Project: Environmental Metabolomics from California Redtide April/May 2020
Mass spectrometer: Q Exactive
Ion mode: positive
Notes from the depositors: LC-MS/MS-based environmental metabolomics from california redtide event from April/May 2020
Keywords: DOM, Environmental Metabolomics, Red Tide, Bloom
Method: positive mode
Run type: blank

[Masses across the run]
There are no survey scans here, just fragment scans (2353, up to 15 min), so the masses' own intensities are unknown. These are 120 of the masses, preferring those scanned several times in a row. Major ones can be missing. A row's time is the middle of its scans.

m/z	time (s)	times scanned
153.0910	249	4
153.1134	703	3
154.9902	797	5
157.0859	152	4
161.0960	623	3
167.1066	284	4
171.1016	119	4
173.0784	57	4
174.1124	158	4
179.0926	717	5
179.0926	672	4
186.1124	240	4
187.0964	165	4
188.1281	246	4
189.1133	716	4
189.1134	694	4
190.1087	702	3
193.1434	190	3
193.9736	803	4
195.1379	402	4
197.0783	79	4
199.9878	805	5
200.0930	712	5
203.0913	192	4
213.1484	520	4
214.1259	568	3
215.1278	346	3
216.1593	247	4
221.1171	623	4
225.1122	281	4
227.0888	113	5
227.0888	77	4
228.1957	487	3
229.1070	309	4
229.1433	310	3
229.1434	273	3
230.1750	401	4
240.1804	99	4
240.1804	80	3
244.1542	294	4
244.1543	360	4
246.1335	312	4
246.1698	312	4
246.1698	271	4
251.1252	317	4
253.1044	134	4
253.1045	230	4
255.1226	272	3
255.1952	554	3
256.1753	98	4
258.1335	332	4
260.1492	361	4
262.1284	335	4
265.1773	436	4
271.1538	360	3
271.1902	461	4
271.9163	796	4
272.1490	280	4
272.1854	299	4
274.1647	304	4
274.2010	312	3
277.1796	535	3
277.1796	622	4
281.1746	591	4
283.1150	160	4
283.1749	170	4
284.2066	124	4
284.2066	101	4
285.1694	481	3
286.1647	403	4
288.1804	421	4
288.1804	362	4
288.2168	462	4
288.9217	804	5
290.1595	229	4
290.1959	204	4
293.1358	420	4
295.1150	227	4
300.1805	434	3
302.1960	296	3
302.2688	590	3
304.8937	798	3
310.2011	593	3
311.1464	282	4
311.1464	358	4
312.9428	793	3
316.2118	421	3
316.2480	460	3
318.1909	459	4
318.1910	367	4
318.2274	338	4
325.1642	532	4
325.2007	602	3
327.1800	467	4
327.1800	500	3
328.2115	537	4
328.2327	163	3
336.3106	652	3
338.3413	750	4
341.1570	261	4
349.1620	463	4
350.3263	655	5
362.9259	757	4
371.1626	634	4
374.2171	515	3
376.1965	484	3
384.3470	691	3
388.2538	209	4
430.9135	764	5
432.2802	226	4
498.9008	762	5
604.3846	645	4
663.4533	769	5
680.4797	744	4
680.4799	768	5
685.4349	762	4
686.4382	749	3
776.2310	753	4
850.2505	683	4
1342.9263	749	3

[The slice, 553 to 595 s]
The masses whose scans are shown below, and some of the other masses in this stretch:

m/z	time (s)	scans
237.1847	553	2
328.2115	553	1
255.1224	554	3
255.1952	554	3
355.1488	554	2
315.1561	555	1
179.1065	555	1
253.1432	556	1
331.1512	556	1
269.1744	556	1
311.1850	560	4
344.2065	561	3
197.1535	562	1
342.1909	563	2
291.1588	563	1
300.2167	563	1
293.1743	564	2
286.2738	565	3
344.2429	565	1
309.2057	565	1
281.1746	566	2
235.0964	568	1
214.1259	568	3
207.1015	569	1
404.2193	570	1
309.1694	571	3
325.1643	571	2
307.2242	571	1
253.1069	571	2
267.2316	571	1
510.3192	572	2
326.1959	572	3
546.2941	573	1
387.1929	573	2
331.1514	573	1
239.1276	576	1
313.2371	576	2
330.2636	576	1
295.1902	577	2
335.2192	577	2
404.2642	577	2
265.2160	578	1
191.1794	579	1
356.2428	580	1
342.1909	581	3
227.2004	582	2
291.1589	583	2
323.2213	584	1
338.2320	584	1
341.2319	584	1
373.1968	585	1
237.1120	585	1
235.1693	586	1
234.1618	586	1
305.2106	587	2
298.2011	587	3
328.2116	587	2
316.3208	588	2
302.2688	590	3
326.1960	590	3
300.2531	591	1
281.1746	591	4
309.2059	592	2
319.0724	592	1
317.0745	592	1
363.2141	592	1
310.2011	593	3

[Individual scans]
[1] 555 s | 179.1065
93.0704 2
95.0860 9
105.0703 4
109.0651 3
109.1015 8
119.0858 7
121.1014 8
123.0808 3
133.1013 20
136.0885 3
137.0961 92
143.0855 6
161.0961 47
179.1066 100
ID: Composition C11H15O2+; not identified further. Class: Organooxygen compounds.
Fragment ions:
95.0860 = C7H11+ (loss of C4H4O2)
105.0703 = C8H9+ (loss of C3H6O2)
109.1015 = C8H13+ (loss of C3H2O2)
119.0858 = C9H11+ (loss of C2H4O2)
133.1013 = C10H13+ (loss of CH2O2)
143.0855 = C11H11+ (loss of 2 H2O)
161.0961 = C11H13O+ (loss of H2O)
179.1066 = C11H15O2+ (precursor)

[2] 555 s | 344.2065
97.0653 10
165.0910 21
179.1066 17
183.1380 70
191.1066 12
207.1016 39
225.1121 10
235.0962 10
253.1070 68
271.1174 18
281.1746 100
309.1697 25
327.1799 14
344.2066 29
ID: C17H30NO6+; most likely C17H26O6 as [M+NH4]+. No structure assigned.
Fragment ions:
97.0653 = C6H9O+
165.0910 = C10H13O2+
179.1066 = C11H15O2+
183.1380 = C11H19O2+
225.1121 = C12H17O4+
281.1746 = C16H25O4+ (loss of CH5NO2)
309.1697 = C17H25O5+ (loss of H2O + NH3)
344.2066 = C17H30NO6+ (precursor)

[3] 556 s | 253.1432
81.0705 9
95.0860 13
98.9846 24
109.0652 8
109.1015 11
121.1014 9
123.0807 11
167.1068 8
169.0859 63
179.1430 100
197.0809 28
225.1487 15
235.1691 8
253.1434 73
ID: C14H21O4+; most likely C14H20O4 as [M+H]+. No structure assigned.
Fragment ions:
81.0705 = C6H9+
95.0860 = C7H11+
109.0652 = C7H9O+
109.1015 = C8H13+
167.1068 = C10H15O2+ (loss of C4H6O2)
169.0859 = C9H13O3+ (loss of C5H8O)
179.1430 = C12H19O+ (loss of C2H2O3)
197.0809 = C10H13O4+ (loss of C4H8)
225.1487 = C13H21O3+ (loss of CO)
253.1434 = C14H21O4+ (precursor)

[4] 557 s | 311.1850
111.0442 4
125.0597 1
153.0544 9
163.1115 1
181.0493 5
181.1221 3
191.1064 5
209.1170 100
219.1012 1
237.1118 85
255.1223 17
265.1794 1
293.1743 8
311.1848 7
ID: C17H27O5+; most likely C17H26O5 as [M+H]+. No structure assigned.

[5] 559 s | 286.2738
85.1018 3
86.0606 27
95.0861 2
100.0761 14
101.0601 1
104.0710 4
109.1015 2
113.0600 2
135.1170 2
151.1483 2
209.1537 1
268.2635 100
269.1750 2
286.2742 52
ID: C17H36NO2+; most likely C17H35NO2 as [M+H]+. No structure assigned.
Fragment ions:
86.0606 = C4H8NO+
100.0761 = C5H10NO+
104.0710 = C4H10NO2+
268.2635 = C17H34NO+ (loss of H2O)
286.2742 = C17H36NO2+ (precursor)

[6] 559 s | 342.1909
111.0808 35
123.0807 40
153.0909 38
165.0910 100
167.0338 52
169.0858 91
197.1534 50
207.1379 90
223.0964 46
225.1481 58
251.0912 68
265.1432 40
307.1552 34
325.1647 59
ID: C17H28NO6+; most likely C17H24O6 as [M+NH4]+. No structure assigned.
Fragment ions:
111.0808 = C7H11O+
153.0909 = C9H13O2+
165.0910 = C10H13O2+
167.0338 = C8H7O4+
169.0858 = C9H13O3+
197.1534 = C12H21O2+
207.1379 = C13H19O2+
223.0964 = C12H15O4+
307.1552 = C17H23O5+ (loss of H2O + NH3)
325.1647 = C17H25O6+ (loss of NH3)

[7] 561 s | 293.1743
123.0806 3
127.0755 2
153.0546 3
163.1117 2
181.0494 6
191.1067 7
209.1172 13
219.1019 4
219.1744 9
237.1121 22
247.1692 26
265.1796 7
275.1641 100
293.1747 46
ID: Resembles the [M+H]+ spectrum of Terrecyclic Acid (C=C1C(=O)CC2C3CCC(C(=O)O)C12CC3(C)C, m/z 249.1485); the precursor differs by +C2H4O. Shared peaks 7, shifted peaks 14. Ion C17H25O4+, neutral C17H24O4. The scaffold is a hypothesis.
Fragment ions:
163.1117 = C11H15O+
191.1067 = C12H15O2+
209.1172 = C12H17O3+ (loss of C5H8O)
219.1019 = C13H15O3+ (loss of C4H10O)
219.1744 = C15H23O+ (loss of C2H2O3)
237.1121 = C13H17O4+ (loss of C4H8)
247.1692 = C16H23O2+ (loss of CH2O2)
275.1641 = C17H23O3+ (loss of H2O)
293.1747 = C17H25O4+ (precursor)

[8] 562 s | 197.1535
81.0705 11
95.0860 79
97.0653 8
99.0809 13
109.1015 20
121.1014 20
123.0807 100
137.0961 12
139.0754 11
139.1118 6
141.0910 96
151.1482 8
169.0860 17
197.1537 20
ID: Composition C12H21O2+; not identified further.
Fragment ions:
81.0705 = C6H9+
95.0860 = C7H11+
97.0653 = C6H9O+
99.0809 = C6H11O+ (loss of C6H10O)
109.1015 = C8H13+ (loss of C4H8O2)
139.0754 = C8H11O2+ (loss of C4H10)
139.1118 = C9H15O+ (loss of C3H6O)
141.0910 = C8H13O2+ (loss of C4H8)
151.1482 = C11H19+ (loss of CH2O2)
197.1537 = C12H21O2+ (precursor)

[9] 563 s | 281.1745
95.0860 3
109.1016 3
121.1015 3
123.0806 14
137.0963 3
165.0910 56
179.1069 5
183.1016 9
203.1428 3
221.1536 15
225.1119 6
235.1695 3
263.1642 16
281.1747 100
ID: Composition C16H25O4+; not identified further.
Fragment ions:
95.0860 = C7H11+
109.1016 = C8H13+
165.0910 = C10H13O2+
179.1069 = C11H15O2+
183.1016 = C10H15O3+ (loss of C6H10O)
203.1428 = C14H19O+ (loss of C2H6O3)
221.1536 = C14H21O2+ (loss of C2H4O2)
235.1695 = C15H23O2+ (loss of CH2O2)
263.1642 = C16H23O3+ (loss of H2O)
281.1747 = C16H25O4+ (precursor)

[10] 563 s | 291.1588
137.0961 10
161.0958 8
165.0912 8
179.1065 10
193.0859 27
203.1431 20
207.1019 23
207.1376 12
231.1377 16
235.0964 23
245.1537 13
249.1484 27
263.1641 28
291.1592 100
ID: Composition C17H23O4+; not identified further.
Fragment ions:
161.0958 = C11H13O+
165.0912 = C10H13O2+
179.1065 = C11H15O2+
193.0859 = C11H13O3+ (loss of C6H10O)
203.1431 = C14H19O+ (loss of C3H4O3)
207.1019 = C12H15O3+ (loss of C5H8O)
207.1376 = C13H19O2+ (loss of C4H4O2)
235.0964 = C13H15O4+ (loss of C4H8)
245.1537 = C16H21O2+ (loss of CH2O2)
249.1484 = C15H21O3+ (loss of C2H2O)
263.1641 = C16H23O3+ (loss of CO)
291.1592 = C17H23O4+ (precursor)

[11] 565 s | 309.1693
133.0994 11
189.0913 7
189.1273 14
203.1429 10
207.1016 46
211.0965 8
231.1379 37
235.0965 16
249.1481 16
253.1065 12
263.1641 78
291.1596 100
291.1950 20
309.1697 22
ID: Composition C17H25O5+; not identified further.
Fragment ions:
189.0913 = C12H13O2+
189.1273 = C13H17O+
203.1429 = C14H19O+
207.1016 = C12H15O3+
211.0965 = C11H15O4+ (loss of C6H10O)
231.1379 = C15H19O2+ (loss of C2H6O3)
235.0965 = C13H15O4+ (loss of C4H10O)
263.1641 = C16H23O3+ (loss of CH2O2)
291.1596 = C17H23O4+ (loss of H2O)
309.1697 = C17H25O5+ (precursor)

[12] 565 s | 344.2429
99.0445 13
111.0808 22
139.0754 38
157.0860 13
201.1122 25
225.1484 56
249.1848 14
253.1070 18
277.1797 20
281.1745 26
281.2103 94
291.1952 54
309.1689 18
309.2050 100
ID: C18H34NO5+; most likely C18H30O5 as [M+NH4]+. No structure assigned.

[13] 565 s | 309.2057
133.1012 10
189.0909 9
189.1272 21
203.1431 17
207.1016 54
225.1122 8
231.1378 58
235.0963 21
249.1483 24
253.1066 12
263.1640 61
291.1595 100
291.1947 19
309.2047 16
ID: Composition C18H29O4+; not identified further.

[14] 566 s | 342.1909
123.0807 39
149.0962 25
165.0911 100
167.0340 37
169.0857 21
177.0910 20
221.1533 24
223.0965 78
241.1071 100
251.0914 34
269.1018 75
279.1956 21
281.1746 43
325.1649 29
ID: C17H28NO6+; most likely C17H24O6 as [M+NH4]+. No structure assigned.
Fragment ions:
149.0962 = C10H13O+
165.0911 = C10H13O2+
167.0340 = C8H7O4+
169.0857 = C9H13O3+
177.0910 = C11H13O2+
223.0965 = C12H15O4+
241.1071 = C12H17O5+
269.1018 = C13H17O6+ (loss of C4H11N)
281.1746 = C16H25O4+ (loss of CH3NO2)
325.1649 = C17H25O6+ (loss of NH3)

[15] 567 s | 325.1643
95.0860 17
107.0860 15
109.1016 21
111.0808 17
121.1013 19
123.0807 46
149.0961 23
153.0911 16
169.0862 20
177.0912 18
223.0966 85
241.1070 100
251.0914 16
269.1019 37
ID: Composition C17H25O6+; not identified further.
Fragment ions:
95.0860 = C7H11+
107.0860 = C8H11+
109.1016 = C8H13+
111.0808 = C7H11O+
149.0961 = C10H13O+
153.0911 = C9H13O2+
169.0862 = C9H13O3+
177.0912 = C11H13O2+
223.0966 = C12H15O4+
241.1070 = C12H17O5+ (loss of C5H8O)
251.0914 = C13H15O5+ (loss of C4H10O)
269.1019 = C13H17O6+ (loss of C4H8)

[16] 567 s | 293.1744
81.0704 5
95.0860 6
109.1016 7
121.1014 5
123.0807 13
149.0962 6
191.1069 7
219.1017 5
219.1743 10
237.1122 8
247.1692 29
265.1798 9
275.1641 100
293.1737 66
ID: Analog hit: Terrecyclic Acid | C=C1C(=O)CC2C3CCC(C(=O)O)C12CC3(C)C | [M+H]+ | delta +44.0262 | +C2H4O. (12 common, 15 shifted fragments) Formula C17H24O4, [M+H]+. The formula is firmer than the structure.
Fragment ions:
95.0860 = C7H11+
149.0962 = C10H13O+
191.1069 = C12H15O2+
219.1017 = C13H15O3+ (loss of C4H10O)
219.1743 = C15H23O+ (loss of C2H2O3)
237.1122 = C13H17O4+ (loss of C4H8)
247.1692 = C16H23O2+ (loss of CH2O2)
265.1798 = C16H25O3+ (loss of CO)
275.1641 = C17H23O3+ (loss of H2O)
293.1737 = C17H25O4+ (precursor)

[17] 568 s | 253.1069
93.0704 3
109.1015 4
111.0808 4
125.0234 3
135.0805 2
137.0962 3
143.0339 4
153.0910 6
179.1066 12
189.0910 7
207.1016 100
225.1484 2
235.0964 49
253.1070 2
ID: Composition C13H17O5+; not identified further.
Fragment ions:
153.0910 = C9H13O2+
179.1066 = C11H15O2+ (loss of C2H2O3)
189.0910 = C12H13O2+ (loss of CH2O2 + H2O)
207.1016 = C12H15O3+ (loss of CH2O2)
235.0964 = C13H15O4+ (loss of H2O)
253.1070 = C13H17O5+ (precursor)

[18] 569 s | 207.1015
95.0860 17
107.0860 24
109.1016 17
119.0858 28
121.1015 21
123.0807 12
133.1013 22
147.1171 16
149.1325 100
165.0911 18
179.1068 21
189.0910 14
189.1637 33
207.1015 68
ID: Composition C12H15O3+; not identified further.
Fragment ions:
95.0860 = C7H11+
107.0860 = C8H11+
109.1016 = C8H13+ (loss of C4H2O3)
119.0858 = C9H11+ (loss of C3H4O3)
133.1013 = C10H13+ (loss of C2H2O3)
165.0911 = C10H13O2+ (loss of C2H2O)
179.1068 = C11H15O2+ (loss of CO)
189.0910 = C12H13O2+ (loss of H2O)
207.1015 = C12H15O3+ (precursor)

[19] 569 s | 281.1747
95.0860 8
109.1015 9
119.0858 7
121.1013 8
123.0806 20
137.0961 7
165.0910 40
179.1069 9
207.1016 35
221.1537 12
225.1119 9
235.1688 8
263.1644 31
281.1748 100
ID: Composition C16H25O4+; not identified further.
Fragment ions:
95.0860 = C7H11+
109.1015 = C8H13+
119.0858 = C9H11+
165.0910 = C10H13O2+
179.1069 = C11H15O2+
207.1016 = C12H15O3+ (loss of C4H10O)
221.1537 = C14H21O2+ (loss of C2H4O2)
263.1644 = C16H23O3+ (loss of H2O)
281.1748 = C16H25O4+ (precursor)

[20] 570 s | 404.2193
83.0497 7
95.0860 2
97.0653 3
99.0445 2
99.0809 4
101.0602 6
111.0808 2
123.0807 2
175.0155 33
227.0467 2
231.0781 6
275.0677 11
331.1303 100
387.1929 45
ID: Likely metal adduct ion.

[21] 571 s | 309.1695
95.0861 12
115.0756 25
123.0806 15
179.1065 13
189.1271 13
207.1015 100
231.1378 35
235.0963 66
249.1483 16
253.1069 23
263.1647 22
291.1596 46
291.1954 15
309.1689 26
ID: Composition C17H25O5+; not identified further.
Fragment ions:
95.0861 = C7H11+
115.0756 = C6H11O2+
179.1065 = C11H15O2+
189.1271 = C13H17O+
207.1015 = C12H15O3+
231.1378 = C15H19O2+ (loss of C2H6O3)
235.0963 = C13H15O4+ (loss of C4H10O)
253.1069 = C13H17O5+ (loss of C4H8)
263.1647 = C16H23O3+ (loss of CH2O2)
291.1596 = C17H23O4+ (loss of H2O)
309.1689 = C17H25O5+ (precursor)

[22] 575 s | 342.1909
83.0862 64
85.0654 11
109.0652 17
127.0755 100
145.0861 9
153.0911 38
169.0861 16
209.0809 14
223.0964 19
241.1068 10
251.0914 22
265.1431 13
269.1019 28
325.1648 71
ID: C17H28NO6+; most likely C17H24O6 as [M+NH4]+. No structure assigned.
Fragment ions:
83.0862 = C6H11+
85.0654 = C5H9O+
109.0652 = C7H9O+
127.0755 = C7H11O2+
145.0861 = C7H13O3+
153.0911 = C9H13O2+
169.0861 = C9H13O3+
209.0809 = C11H13O4+
223.0964 = C12H15O4+
269.1019 = C13H17O6+ (loss of C4H11N)
325.1648 = C17H25O6+ (loss of NH3)

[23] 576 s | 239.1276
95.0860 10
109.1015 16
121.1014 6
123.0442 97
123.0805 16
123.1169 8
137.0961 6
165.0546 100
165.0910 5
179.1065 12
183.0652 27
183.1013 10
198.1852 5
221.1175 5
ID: Composition C13H19O4+; not identified further.
Fragment ions:
95.0860 = C7H11+
109.1015 = C8H13+
123.0442 = C7H7O2+
123.1169 = C9H15+
165.0546 = C9H9O3+ (loss of C4H10O)
165.0910 = C10H13O2+ (loss of C3H6O2)
179.1065 = C11H15O2+ (loss of C2H4O2)
183.0652 = C9H11O4+ (loss of C4H8)
183.1013 = C10H15O3+ (loss of C3H4O)
221.1175 = C13H17O3+ (loss of H2O)

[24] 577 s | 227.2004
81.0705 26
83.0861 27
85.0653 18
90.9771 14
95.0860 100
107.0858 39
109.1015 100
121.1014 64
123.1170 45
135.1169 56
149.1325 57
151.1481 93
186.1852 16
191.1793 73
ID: Composition C14H27O2+; not identified further.
Fragment ions:
81.0705 = C6H9+
83.0861 = C6H11+
85.0653 = C5H9O+
95.0860 = C7H11+
107.0858 = C8H11+
109.1015 = C8H13+
123.1170 = C9H15+
149.1325 = C11H17+
151.1481 = C11H19+ (loss of C3H8O2)
191.1793 = C14H23+ (loss of 2 H2O)

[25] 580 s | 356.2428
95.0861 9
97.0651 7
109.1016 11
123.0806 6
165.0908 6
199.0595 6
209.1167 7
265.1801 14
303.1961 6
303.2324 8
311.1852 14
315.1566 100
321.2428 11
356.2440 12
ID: Tentative composition C19H34NO5+. Much of the strong signal is not assigned to this ion.

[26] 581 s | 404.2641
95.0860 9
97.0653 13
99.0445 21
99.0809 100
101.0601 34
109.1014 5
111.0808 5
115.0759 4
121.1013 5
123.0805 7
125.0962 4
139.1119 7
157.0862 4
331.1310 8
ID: C20H38NO7+; most likely C20H34O7 as [M+NH4]+. No structure assigned.
Fragment ions:
95.0860 = C7H11+
97.0653 = C6H9O+
99.0445 = C5H7O2+
99.0809 = C6H11O+
101.0601 = C5H9O2+
109.1014 = C8H13+
111.0808 = C7H11O+
139.1119 = C9H15O+
157.0862 = C8H13O3+

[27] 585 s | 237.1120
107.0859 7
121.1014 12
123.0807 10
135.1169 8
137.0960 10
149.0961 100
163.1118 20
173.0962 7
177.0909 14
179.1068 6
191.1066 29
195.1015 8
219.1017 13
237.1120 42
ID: Composition C13H17O4+; not identified further.
Fragment ions:
107.0859 = C8H11+
135.1169 = C10H15+
149.0961 = C10H13O+ (loss of C3H4O3)
163.1118 = C11H15O+ (loss of C2H2O3)
173.0962 = C12H13O+ (loss of CH2O2 + H2O)
177.0909 = C11H13O2+ (loss of C2H4O2)
179.1068 = C11H15O2+ (loss of C2H2O2)
191.1066 = C12H15O2+ (loss of CH2O2)
195.1015 = C11H15O3+ (loss of C2H2O)
219.1017 = C13H15O3+ (loss of H2O)
237.1120 = C13H17O4+ (precursor)

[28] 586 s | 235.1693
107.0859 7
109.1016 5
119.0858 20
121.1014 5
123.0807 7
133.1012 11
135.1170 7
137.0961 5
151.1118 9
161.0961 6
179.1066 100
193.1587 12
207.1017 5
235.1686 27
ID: Composition C15H23O2+; not identified further.
Fragment ions:
107.0859 = C8H11+
109.1016 = C8H13+
119.0858 = C9H11+
133.1012 = C10H13+
135.1170 = C10H15+
151.1118 = C10H15O+ (loss of C5H8O)
161.0961 = C11H13O+ (loss of C4H10O)
179.1066 = C11H15O2+ (loss of C4H8)
193.1587 = C13H21O+ (loss of C2H2O)
235.1686 = C15H23O2+ (precursor)

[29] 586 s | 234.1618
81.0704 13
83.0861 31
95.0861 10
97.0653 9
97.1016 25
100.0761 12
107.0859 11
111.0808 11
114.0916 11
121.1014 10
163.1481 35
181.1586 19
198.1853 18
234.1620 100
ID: Tentative composition C12H25ClNO+.
Fragment ions:
81.0704 = C6H9+
83.0861 = C6H11+
95.0861 = C7H11+
97.0653 = C6H9O+
97.1016 = C7H13+
100.0761 = C5H10NO+
107.0859 = C8H11+
111.0808 = C7H11O+
114.0916 = C6H12NO+
198.1853 = C12H24NO+ (loss of HCl)
234.1620 = C12H25ClNO+ (precursor)

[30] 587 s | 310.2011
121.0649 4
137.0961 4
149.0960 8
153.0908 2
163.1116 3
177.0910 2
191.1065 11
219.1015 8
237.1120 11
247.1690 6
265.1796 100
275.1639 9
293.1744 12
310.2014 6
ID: Composition C17H28NO4+; not identified further.

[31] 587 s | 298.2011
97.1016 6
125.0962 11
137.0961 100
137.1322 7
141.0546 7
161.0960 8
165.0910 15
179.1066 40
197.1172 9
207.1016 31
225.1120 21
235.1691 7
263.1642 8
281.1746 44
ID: Composition C16H28NO4+; not identified further.
Fragment ions:
97.1016 = C7H13+
125.0962 = C8H13O+
137.1322 = C10H17+
141.0546 = C7H9O3+
161.0960 = C11H13O+
165.0910 = C10H13O2+
179.1066 = C11H15O2+
197.1172 = C11H17O3+
225.1120 = C12H17O4+ (loss of C4H11N)
235.1691 = C15H23O2+ (loss of CH5NO2)
263.1642 = C16H23O3+ (loss of H2O + NH3)
281.1746 = C16H25O4+ (loss of NH3)

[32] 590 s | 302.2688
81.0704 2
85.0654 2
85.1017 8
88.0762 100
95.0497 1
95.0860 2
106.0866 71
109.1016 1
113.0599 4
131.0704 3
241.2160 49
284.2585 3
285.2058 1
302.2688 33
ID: C17H36NO3+; most likely C17H35NO3 as [M+H]+. No structure assigned. Class: Fatty Acyls.
Fragment ions:
85.1017 = C6H13+
88.0762 = C4H10NO+
106.0866 = C4H12NO2+
241.2160 = C15H29O2+ (loss of C2H7NO)
302.2688 = C17H36NO3+ (precursor)
Ranked candidates for C17H35NO3 [M+H]+:
N,N-bis(2-hydroxyethyl)tridecanamide, CCCCCCCCCCCCC(=O)N(CCO)CCO (0.48)
2-(2-hydroxyethylamino)ethyl tridecanoate, CCCCCCCCCCCCC(=O)OCCNCCO (0.06)
something else (0.46)

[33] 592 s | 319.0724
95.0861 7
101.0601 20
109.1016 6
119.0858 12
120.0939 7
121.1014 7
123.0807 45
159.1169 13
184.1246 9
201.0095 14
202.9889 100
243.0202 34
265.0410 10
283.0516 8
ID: Tentative formulas, best first: C13H16N2NaO4S+ 0.27. Low-mass fragments fit 159.1169 C12H15+, 119.0858 C9H11+, 109.1016 C8H13+, 101.0601 C5H9O2+, 95.0861 C7H11+.

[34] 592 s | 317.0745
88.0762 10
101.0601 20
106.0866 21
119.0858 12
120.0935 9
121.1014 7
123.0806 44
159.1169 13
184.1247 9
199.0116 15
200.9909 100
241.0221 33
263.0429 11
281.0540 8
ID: C14H22BrO3+; most likely C14H21BrO3 as [M+H]+. No structure assigned.
Fragment ions:
101.0601 = C5H9O2+
119.0858 = C9H11+
159.1169 = C12H15+
199.0116 = C9H12Br+
200.9909 = C8H10BrO+
241.0221 = C11H14BrO+ (loss of C3H8O2)
263.0429 = C14H16Br+ (loss of 3 H2O)
281.0540 = C14H18BrO+ (loss of 2 H2O)

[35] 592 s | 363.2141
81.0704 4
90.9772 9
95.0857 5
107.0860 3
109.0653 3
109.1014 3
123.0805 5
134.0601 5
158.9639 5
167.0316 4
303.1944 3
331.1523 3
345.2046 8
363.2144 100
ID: Tentative composition C19H32NaO5+.
Fragment ions:
81.0704 = C6H9+
95.0857 = C7H11+
107.0860 = C8H11+
109.0653 = C7H9O+
109.1014 = C8H13+
167.0316 = C6H8NaO4+
303.1944 = C17H28NaO3+ (loss of C2H4O2)
345.2046 = C19H30NaO4+ (loss of H2O)
363.2144 = C19H32NaO5+ (precursor)

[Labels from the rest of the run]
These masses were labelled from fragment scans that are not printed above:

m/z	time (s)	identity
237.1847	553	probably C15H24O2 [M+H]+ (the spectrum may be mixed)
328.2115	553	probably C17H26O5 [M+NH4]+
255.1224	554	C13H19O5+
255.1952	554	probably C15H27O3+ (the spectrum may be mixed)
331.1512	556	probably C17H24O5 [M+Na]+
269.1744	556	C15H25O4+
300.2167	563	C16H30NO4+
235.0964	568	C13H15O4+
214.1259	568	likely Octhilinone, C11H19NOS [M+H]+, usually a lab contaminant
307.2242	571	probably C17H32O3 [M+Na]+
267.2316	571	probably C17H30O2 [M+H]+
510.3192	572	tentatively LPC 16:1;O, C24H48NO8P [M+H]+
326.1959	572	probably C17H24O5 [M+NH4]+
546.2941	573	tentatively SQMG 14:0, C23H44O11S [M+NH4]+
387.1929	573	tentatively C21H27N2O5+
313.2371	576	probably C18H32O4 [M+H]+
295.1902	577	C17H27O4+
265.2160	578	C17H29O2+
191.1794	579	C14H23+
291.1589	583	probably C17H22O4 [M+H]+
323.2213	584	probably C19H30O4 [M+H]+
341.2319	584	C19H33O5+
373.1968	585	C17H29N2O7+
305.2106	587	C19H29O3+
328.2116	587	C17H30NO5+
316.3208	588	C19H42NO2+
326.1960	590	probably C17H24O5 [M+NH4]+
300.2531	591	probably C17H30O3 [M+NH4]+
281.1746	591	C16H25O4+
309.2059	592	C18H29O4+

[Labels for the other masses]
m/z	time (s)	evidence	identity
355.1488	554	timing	probably [M+2Na-H]+ of the molecule that gives 328.2115 (C17H26O5)
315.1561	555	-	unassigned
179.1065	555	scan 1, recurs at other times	C11H15O2+ (perhaps background, or a peak's tail)
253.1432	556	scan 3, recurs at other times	probably C14H20O4 [M+H]+ (perhaps background, or a peak's tail)
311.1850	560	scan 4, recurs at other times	probably C17H26O5 [M+H]+ (perhaps background, or a peak's tail)
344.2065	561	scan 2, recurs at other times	probably C17H26O6 [M+NH4]+ (perhaps background, or a peak's tail)
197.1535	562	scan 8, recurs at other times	C12H21O2+ (perhaps background, or a peak's tail)
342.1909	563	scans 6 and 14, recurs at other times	probably C17H24O6 [M+NH4]+ (perhaps background, or a peak's tail)
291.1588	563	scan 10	C17H23O4+
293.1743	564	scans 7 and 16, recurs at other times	probably C17H24O4 [M+H]+ (perhaps background, or a peak's tail)
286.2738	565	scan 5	probably C17H35NO2 [M+H]+
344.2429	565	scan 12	probably C18H30O5 [M+NH4]+
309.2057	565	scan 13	probably C18H29O4+
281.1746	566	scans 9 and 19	C16H25O4+
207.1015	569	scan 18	C12H15O3+
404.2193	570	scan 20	probably a metal adduct ion
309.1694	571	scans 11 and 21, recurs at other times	C17H25O5+ (perhaps background, or a peak's tail)
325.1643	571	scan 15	C17H25O6+
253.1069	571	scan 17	C13H17O5+
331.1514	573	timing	probably [M+Na]+ of the molecule that gives 326.1959 (C17H24O5)
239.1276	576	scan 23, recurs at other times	C13H19O4+ (perhaps background, or a peak's tail)
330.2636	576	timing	probably [M+NH4]+ of the molecule that gives 313.2371 (C18H32O4)
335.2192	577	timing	probably [M+Na]+ of the molecule that gives 313.2371 (C18H32O4)
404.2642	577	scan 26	probably C20H34O7 [M+NH4]+
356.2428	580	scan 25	tentatively C19H34NO5+ (the spectrum may be mixed)
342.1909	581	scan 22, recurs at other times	probably C17H24O6 [M+NH4]+ (perhaps background, or a peak's tail)
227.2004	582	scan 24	C14H27O2+
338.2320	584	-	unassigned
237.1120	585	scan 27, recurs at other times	C13H17O4+ (perhaps background, or a peak's tail)
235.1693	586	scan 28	C15H23O2+
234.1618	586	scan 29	tentatively C12H25ClNO+
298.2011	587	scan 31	C16H28NO4+
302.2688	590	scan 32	probably C17H35NO3 [M+H]+
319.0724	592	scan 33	unassigned
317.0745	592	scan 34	probably C14H21BrO3 [M+H]+
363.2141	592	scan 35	tentatively C19H32NaO5+
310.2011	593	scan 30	probably C17H28NO4+

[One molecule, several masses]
- At 553 s, 2 masses probably come from one molecule, C17H26O5: 328.2115 [M+NH4]+ and 355.1488 [M+2Na-H]+.
- At 572 s, 2 masses probably come from one molecule, C17H24O5: 326.1959 [M+NH4]+ and 331.1514 [M+Na]+.
- At 576 s, 3 masses probably come from one molecule, C18H32O4: 313.2371 [M+H]+, 335.2192 [M+Na]+ and 330.2636 [M+NH4]+.